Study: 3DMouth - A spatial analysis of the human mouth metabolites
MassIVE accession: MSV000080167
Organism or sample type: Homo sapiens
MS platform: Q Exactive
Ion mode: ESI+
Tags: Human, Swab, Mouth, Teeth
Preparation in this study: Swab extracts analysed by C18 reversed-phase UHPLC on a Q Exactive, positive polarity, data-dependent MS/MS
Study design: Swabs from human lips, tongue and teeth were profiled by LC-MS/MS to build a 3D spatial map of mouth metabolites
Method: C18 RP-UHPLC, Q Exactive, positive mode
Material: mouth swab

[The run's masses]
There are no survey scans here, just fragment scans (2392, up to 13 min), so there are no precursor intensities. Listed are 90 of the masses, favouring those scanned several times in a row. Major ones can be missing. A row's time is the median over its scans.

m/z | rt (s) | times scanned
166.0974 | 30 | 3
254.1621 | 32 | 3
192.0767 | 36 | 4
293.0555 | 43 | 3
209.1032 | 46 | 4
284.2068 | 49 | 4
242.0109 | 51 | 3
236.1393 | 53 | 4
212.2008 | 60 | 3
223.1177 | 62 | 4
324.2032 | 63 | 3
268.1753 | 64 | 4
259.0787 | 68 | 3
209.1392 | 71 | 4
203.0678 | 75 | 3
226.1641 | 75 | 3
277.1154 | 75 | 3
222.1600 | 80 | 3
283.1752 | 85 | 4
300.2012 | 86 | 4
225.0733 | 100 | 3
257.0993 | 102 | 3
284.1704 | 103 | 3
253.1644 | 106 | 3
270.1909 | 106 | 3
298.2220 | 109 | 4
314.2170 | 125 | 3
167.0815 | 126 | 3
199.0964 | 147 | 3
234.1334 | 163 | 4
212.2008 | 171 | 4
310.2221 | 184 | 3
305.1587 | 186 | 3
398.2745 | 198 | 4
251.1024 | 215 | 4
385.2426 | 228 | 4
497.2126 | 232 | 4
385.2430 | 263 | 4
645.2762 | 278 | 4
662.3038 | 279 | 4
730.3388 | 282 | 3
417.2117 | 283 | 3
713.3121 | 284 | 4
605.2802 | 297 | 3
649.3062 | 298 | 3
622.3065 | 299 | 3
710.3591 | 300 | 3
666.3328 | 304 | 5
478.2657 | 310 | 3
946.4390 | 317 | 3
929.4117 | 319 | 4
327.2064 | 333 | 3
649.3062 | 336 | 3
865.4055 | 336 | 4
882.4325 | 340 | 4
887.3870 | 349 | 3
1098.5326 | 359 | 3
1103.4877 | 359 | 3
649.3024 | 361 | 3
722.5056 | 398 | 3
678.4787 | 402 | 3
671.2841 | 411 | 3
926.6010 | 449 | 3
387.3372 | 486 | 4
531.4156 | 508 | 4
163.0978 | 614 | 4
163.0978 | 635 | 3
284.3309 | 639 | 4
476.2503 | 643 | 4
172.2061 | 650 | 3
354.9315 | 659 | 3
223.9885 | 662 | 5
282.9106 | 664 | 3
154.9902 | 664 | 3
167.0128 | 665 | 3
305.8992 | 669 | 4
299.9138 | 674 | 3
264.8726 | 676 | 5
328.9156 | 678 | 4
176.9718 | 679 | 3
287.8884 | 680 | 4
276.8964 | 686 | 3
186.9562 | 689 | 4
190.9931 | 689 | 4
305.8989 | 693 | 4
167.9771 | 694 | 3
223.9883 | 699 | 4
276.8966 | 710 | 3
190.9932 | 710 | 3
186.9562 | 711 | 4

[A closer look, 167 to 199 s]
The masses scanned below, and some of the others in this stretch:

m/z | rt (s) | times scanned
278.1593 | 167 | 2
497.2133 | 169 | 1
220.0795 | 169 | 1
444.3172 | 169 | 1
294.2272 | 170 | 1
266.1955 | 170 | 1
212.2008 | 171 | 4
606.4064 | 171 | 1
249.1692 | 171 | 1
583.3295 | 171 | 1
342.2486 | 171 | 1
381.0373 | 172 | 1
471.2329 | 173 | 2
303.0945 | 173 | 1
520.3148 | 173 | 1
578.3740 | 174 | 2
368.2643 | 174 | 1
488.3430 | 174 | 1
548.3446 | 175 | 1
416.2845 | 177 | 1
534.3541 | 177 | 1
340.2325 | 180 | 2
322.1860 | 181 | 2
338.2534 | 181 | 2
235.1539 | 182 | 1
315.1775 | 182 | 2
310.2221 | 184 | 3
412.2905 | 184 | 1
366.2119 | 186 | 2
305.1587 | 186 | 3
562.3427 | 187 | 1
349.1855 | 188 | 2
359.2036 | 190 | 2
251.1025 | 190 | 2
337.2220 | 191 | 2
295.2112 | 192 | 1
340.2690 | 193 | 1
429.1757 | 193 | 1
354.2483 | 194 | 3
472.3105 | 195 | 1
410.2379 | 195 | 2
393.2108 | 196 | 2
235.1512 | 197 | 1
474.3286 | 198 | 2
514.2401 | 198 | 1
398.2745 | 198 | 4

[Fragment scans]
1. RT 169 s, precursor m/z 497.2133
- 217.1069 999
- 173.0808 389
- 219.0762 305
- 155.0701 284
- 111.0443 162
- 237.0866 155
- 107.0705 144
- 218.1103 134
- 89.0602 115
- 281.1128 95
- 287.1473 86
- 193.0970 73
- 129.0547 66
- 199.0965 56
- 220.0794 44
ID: Likely magnesium adduct ion: MgC17H37N4O9S+. This scan alone may not settle the call. Confidence 0.77.

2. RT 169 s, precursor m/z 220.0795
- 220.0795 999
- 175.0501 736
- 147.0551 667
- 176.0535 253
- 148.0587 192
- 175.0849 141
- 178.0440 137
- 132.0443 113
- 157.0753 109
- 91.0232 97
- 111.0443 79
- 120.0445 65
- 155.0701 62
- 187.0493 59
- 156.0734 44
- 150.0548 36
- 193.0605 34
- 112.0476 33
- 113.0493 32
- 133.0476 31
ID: Ion formula C11H11N2O3+; adduct and structure open. The selected precursor is its M+1 isotope peak. Confidence 0.94.

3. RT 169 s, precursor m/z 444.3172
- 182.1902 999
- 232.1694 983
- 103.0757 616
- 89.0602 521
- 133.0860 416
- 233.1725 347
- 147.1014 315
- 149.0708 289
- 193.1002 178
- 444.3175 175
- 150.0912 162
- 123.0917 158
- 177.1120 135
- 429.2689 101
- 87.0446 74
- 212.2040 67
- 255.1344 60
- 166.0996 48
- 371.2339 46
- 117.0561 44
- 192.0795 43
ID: Ion formula probably C20H46NO9+. The call may need more than this one scan. Confidence 0.76.
Peak formulas, by exact mass:
444.3175: C20H46NO9+ precursor
232.1694: C15H22NO+
212.2040: C13H26NO+
193.1002: C15H13+
182.1902: C12H24N+
177.1120: C8H17O4+
150.0912: C9H12NO+
147.1014: C7H15O3+
117.0561: C5H9O3+
103.0757: C5H11O2+
89.0602: C4H9O2+
87.0446: C4H7O2+

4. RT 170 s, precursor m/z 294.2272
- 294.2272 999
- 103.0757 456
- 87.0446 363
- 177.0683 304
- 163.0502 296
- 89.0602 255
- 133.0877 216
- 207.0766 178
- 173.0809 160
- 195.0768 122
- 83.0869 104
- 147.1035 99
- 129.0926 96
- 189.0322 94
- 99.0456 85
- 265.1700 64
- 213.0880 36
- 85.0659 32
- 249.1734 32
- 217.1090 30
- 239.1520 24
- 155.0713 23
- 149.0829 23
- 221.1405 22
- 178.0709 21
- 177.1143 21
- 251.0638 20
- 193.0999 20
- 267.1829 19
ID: Ion C14H32NO5+, likely [M+NH4]+ of C14H28O5; structure open. This scan alone may not settle the call. Confidence 0.71.
Peak formulas, by exact mass:
294.2272: C14H32NO5+ precursor
249.1734: C12H25O5+ loss of C2H7N
221.1405: C10H21O5+ loss of C4H11N
177.1143: C8H17O4+ loss of C6H15NO
149.0829: C6H13O4+ loss of C8H19NO
147.1035: C7H15O3+ loss of C7H17NO2
129.0926: C7H13O2+
103.0757: C5H11O2+ loss of C9H21NO3
99.0456: C5H7O2+
89.0602: C4H9O2+
87.0446: C4H7O2+
85.0659: C5H9O+
83.0869: C6H11+

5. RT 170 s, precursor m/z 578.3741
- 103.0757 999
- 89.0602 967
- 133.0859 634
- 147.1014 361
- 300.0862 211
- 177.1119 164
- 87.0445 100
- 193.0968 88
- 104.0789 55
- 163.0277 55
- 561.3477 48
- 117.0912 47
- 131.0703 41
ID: Likely COCCOCCOCCOCCOCCOCCOCCOCCOCCOCCOCCOCCO (C25H52O13, [M+NH4]+). Confidence 0.70. Likely class: Organooxygen compounds.
Ranked candidates for C25H52O13 [M+NH4]+:
0.70 COCCOCCOCCOCCOCCOCCOCCOCCOCCOCCOCCOCCO
0.30 not listed
Peak formulas, by exact mass:
561.3477: C25H53O13+ loss of NH3
177.1119: C8H17O4+
147.1014: C7H15O3+ (piece *CCOCCOCCOC)
131.0703: C6H11O3+
117.0912: C6H13O2+
103.0757: C5H11O2+ (piece *CCOCCOC)
89.0602: C4H9O2+
87.0445: C4H7O2+

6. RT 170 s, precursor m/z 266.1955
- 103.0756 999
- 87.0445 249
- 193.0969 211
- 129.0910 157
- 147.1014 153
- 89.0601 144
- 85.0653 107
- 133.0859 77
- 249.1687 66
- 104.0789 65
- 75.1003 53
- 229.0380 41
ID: Ion formula probably C12H28NO5+. Confidence 0.55.
Ranked candidates for C12H24O5 [M+NH4]+:
0.28 3-[2-[2-[2-(2-methoxyethoxy)ethoxy]ethoxy]ethoxy]prop-1-ene, C=CCOCCOCCOCCOCCOC
0.72 not listed
Peak formulas, by exact mass:
249.1687: C12H25O5+ loss of NH3
147.1014: C7H15O3+ loss of C5H13NO2
129.0910: C7H13O2+
103.0756: C5H11O2+ loss of C7H17NO3
89.0601: C4H9O2+ loss of C8H19NO3
87.0445: C4H7O2+
85.0653: C5H9O+

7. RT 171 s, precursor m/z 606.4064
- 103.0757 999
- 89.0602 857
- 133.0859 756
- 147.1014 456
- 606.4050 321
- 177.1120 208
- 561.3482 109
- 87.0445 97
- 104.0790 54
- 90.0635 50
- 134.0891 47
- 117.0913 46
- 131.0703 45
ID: Ion C27H60NO13+, likely [M+NH4]+ of C27H56O13; structure open. Confidence 0.73. Likely class: Organooxygen compounds.
Ranked candidates for C27H56O13 [M+NH4]+:
0.40 CCOCCOCCOCCOCCOCCOCCOCCOCCOCCOCCOCCOCCOC
0.06 CCCOCCOCCOCCOCCOCCOCCOCCOCCOCCOCCOCCOCCO
0.54 not listed
Peak formulas, by exact mass:
606.4050: C27H60NO13+ precursor
561.3482: C25H53O13+ loss of C2H7N
177.1120: C8H17O4+
147.1014: C7H15O3+
131.0703: C6H11O3+
117.0913: C6H13O2+
103.0757: C5H11O2+
89.0602: C4H9O2+
87.0445: C4H7O2+

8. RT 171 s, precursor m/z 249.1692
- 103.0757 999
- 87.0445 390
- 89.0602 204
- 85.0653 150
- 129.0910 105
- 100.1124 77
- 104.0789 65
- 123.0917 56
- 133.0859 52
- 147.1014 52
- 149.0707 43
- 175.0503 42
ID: Ion C12H25O5+, likely [M+H]+ of C12H24O5; structure open. Confidence 0.89.
Peak formulas, by exact mass:
147.1014: C7H15O3+ loss of C5H10O2
129.0910: C7H13O2+ loss of C5H12O3
103.0757: C5H11O2+ loss of C7H14O3
89.0602: C4H9O2+ loss of C8H16O3
87.0445: C4H7O2+ loss of C8H18O3
85.0653: C5H9O+ loss of C7H16O4

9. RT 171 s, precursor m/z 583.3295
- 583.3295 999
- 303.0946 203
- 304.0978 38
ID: Elutes with scan 5, and the two masses fit one molecule, C25H52O13, as [M+NH4]+ there and [M+Na]+ here. [M+Na]+ of C25H52O13; best candidate, uncertain: COCCOCCOCCOCCOCCOCCOCCOCCOCCOCCOCCOCCO. Confidence 0.65. Likely class: Organooxygen compounds. This ion alone may not settle the call.
Peak formulas, by exact mass:
583.3295: C25H52NaO13+ precursor
303.0946: C9H19O11+

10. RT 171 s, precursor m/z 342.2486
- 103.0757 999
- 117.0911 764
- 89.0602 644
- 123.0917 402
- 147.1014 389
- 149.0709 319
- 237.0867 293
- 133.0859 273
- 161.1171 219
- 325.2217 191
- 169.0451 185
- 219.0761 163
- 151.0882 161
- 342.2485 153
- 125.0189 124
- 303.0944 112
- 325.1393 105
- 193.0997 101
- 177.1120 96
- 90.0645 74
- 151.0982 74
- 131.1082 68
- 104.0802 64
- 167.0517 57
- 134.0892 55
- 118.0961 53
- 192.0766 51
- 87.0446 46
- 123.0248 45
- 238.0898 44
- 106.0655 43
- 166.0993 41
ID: Ion C15H36NO7+, likely [M+NH4]+ of C15H32O7; structure open. Confidence 1.00.
Ranked candidates for C15H32O7 [M+NH4]+:
0.28 CCOCCOCCOCCOCCOCCOCCOC
0.72 not listed
Peak formulas, by exact mass:
342.2485: C15H36NO7+ precursor
325.2217: C15H33O7+ loss of NH3
177.1120: C8H17O4+
161.1171: C8H17O3+
151.0982: C6H15O4+ loss of C9H21NO3
147.1014: C7H15O3+
131.1082: C7H15O2+
117.0911: C6H13O2+
103.0757: C5H11O2+
89.0602: C4H9O2+
87.0446: C4H7O2+

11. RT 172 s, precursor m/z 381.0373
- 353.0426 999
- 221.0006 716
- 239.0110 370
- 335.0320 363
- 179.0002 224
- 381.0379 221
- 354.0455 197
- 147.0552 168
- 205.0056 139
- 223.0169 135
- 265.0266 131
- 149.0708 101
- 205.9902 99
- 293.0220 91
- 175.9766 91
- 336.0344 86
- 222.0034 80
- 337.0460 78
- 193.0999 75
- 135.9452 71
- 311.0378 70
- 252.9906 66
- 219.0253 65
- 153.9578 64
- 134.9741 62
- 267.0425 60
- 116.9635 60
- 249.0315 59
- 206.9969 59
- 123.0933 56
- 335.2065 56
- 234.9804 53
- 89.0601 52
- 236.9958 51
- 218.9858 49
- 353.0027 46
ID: Likely metal adduct ion. Confidence 0.66.

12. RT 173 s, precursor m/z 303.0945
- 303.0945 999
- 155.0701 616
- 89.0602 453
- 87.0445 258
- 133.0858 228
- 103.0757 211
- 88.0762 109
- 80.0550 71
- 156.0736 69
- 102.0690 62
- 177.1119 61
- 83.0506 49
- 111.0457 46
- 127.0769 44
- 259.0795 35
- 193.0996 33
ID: Low-mass fragments fit 89.0602 C4H9O2+, 88.0762 C4H10NO+, 87.0445 C4H7O2+. Ranked ion formulas (unconfirmed): C10H15N4O7+, score 0.20. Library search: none.

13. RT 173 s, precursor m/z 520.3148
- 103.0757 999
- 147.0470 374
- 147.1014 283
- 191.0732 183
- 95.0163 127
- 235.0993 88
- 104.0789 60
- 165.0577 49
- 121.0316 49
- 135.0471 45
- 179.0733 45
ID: Ion formula probably C22H50NO10S+. Confidence 0.85.
Peak formulas, by exact mass:
179.0733: C7H15O3S+
165.0577: C6H13O3S+
147.1014: C7H15O3+
147.0470: C6H11O2S+
135.0471: C5H11O2S+
121.0316: C4H9O2S+
103.0757: C5H11O2+
95.0163: C2H7O2S+

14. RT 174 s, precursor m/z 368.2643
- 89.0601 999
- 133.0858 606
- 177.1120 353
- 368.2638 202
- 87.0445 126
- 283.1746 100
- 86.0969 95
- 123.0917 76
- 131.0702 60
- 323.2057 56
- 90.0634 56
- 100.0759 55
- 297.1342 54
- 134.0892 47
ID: Low-mass fragments fit 89.0601 C4H9O2+, 87.0445 C4H7O2+, 86.0969 C5H12N+. Ranked ion formulas (unconfirmed): C17H38NO7+, score 0.40. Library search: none.

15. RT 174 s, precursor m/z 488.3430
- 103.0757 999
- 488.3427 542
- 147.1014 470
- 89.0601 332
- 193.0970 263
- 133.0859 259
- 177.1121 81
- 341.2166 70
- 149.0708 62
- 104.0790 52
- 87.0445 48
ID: Ion formula probably C22H50NO10+. This scan alone may not settle the call. Confidence 0.84.
Peak formulas, by exact mass:
488.3427: C22H50NO10+ precursor
341.2166: C15H33O8+ loss of C7H17NO2
177.1121: C8H17O4+
147.1014: C7H15O3+
103.0757: C5H11O2+
89.0601: C4H9O2+
87.0445: C4H7O2+

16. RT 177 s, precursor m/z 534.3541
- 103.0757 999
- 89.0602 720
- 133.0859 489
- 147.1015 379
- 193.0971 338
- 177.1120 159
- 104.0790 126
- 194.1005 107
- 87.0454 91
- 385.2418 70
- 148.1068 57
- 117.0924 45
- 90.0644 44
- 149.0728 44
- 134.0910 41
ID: Ion formula C23H52NO12+; adduct and structure open. Confidence 0.98. Likely class: Organooxygen compounds.
Peak formulas, by exact mass:
385.2418: C17H37O9+ loss of C6H15NO3
177.1120: C8H17O4+
147.1015: C7H15O3+
117.0924: C6H13O2+
103.0757: C5H11O2+
89.0602: C4H9O2+
87.0454: C4H7O2+

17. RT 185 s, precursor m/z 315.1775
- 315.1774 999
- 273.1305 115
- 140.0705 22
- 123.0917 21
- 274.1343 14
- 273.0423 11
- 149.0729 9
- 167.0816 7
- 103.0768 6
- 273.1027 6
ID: Ion C14H28NaO6+, likely [M+Na]+ of C14H28O6; structure open. This ion alone may not settle the call. Confidence 0.92.
Peak formulas, by exact mass:
315.1774: C14H28NaO6+ precursor
273.1305: C11H22NaO6+ loss of C3H6
103.0768: C5H11O2+

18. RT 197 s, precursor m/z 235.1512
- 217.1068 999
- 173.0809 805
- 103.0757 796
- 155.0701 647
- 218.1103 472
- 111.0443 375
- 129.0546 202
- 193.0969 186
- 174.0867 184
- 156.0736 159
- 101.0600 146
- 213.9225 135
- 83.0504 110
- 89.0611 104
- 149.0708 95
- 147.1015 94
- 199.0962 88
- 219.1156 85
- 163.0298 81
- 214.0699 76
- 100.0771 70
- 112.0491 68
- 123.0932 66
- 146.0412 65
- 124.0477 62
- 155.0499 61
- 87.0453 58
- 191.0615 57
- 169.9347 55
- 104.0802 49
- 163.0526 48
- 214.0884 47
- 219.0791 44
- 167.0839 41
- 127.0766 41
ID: Low-mass fragments fit 89.0611 C4H9O2+, 87.0453 C4H7O2+. No confident formula. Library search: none.

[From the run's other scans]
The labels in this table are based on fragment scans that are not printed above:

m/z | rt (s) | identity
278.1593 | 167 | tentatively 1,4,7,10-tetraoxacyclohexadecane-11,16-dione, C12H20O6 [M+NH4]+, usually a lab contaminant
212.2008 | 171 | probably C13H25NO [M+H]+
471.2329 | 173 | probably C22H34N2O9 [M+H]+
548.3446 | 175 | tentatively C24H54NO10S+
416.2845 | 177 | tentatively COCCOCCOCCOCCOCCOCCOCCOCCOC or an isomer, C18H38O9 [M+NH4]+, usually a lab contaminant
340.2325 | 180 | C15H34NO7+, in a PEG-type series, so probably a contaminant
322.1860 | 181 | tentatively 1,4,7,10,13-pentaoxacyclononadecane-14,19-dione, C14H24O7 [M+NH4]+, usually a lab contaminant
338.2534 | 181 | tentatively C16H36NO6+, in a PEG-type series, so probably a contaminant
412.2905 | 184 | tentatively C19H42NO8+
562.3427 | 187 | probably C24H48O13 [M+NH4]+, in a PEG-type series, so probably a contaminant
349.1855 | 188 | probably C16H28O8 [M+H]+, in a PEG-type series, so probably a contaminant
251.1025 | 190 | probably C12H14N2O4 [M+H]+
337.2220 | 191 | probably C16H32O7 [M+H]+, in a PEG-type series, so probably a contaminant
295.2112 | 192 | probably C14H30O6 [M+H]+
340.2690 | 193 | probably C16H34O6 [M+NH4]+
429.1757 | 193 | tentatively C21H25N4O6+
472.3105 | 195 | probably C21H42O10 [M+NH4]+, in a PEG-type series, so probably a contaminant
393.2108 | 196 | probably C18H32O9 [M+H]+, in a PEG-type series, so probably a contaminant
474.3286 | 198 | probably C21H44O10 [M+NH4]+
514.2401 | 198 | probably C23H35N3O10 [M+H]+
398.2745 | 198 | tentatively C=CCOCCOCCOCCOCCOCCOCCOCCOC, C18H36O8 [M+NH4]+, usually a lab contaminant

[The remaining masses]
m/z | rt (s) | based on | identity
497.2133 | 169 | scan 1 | probably a magnesium adduct ion
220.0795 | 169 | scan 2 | perhaps an isotope peak of C11H11N2O3+
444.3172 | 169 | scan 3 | tentatively C20H46NO9+, in a PEG-type series, so probably a contaminant
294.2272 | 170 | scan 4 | probably C14H28O5 [M+NH4]+, in a PEG-type series, so probably a contaminant
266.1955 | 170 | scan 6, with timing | probably [M+NH4]+ of the molecule that gives 249.1692 (C12H24O5), in a PEG-type series, so probably a contaminant
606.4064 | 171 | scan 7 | probably C27H56O13 [M+NH4]+, in a PEG-type series, so probably a contaminant
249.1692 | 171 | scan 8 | probably C12H24O5 [M+H]+, in a PEG-type series, so probably a contaminant
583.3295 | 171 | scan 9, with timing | probably [M+Na]+ of the molecule that gives 578.3740 (likely COCCOCCOCCOCCOCCOCCOCCOCCOCCOCCOCCOCCO), usually a lab contaminant
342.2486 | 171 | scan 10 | probably C15H32O7 [M+NH4]+
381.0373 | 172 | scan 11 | probably a metal adduct ion
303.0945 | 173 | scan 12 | not assigned
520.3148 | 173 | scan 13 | tentatively C22H50NO10S+, in a PEG-type series, so probably a contaminant
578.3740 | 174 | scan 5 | likely COCCOCCOCCOCCOCCOCCOCCOCCOCCOCCOCCOCCO, C25H52O13 [M+NH4]+, usually a lab contaminant
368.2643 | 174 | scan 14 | not assigned
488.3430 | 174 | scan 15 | tentatively C22H50NO10+, in a PEG-type series, so probably a contaminant
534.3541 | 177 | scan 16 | C23H52NO12+
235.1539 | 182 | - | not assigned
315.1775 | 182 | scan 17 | probably C14H28O6 [M+Na]+
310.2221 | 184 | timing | probably [M+NH4]+ of the molecule that gives 315.1775 (C14H28O6)
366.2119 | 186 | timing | probably [M+NH4]+ of the molecule that gives 349.1855 (C16H28O8), in a PEG-type series, so probably a contaminant
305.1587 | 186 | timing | probably [M+H]+ of the molecule that gives 322.1860 (C14H24O7), usually a lab contaminant
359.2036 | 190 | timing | probably [M+Na]+ of the molecule that gives 337.2220 (C16H32O7), in a PEG-type series, so probably a contaminant
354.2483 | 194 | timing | probably [M+NH4]+ of the molecule that gives 337.2220 (C16H32O7), in a PEG-type series, so probably a contaminant
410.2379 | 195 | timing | probably [M+NH4]+ of the molecule that gives 393.2108 (C18H32O9), in a PEG-type series, so probably a contaminant
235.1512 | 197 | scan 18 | not assigned

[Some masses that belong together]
- At 171 s, 2 masses probably come from one molecule, C12H24O5, in a PEG-type series, so probably a contaminant: 249.1692 [M+H]+ and 266.1955 [M+NH4]+.
- At 174 s, 2 masses probably come from one molecule, likely COCCOCCOCCOCCOCCOCCOCCOCCOCCOCCOCCOCCO (C25H52O13), usually a lab contaminant: 578.3740 [M+NH4]+ and 583.3295 [M+Na]+.
- At 181 s, 2 masses probably come from one molecule, tentatively 1,4,7,10,13-pentaoxacyclononadecane-14,19-dione (C14H24O7), usually a lab contaminant: 322.1860 [M+NH4]+ and 305.1587 [M+H]+.
- At 182 s, 2 masses probably come from one molecule, C14H28O6: 315.1775 [M+Na]+ and 310.2221 [M+NH4]+.
- At 188 s, 2 masses probably come from one molecule, C16H28O8, in a PEG-type series, so probably a contaminant: 349.1855 [M+H]+ and 366.2119 [M+NH4]+.
- At 191 s, 3 masses probably come from one molecule, C16H32O7, in a PEG-type series, so probably a contaminant: 337.2220 [M+H]+, 359.2036 [M+Na]+ and 354.2483 [M+NH4]+.
- At 196 s, 2 masses probably come from one molecule, C18H32O9, in a PEG-type series, so probably a contaminant: 393.2108 [M+H]+ and 410.2379 [M+NH4]+.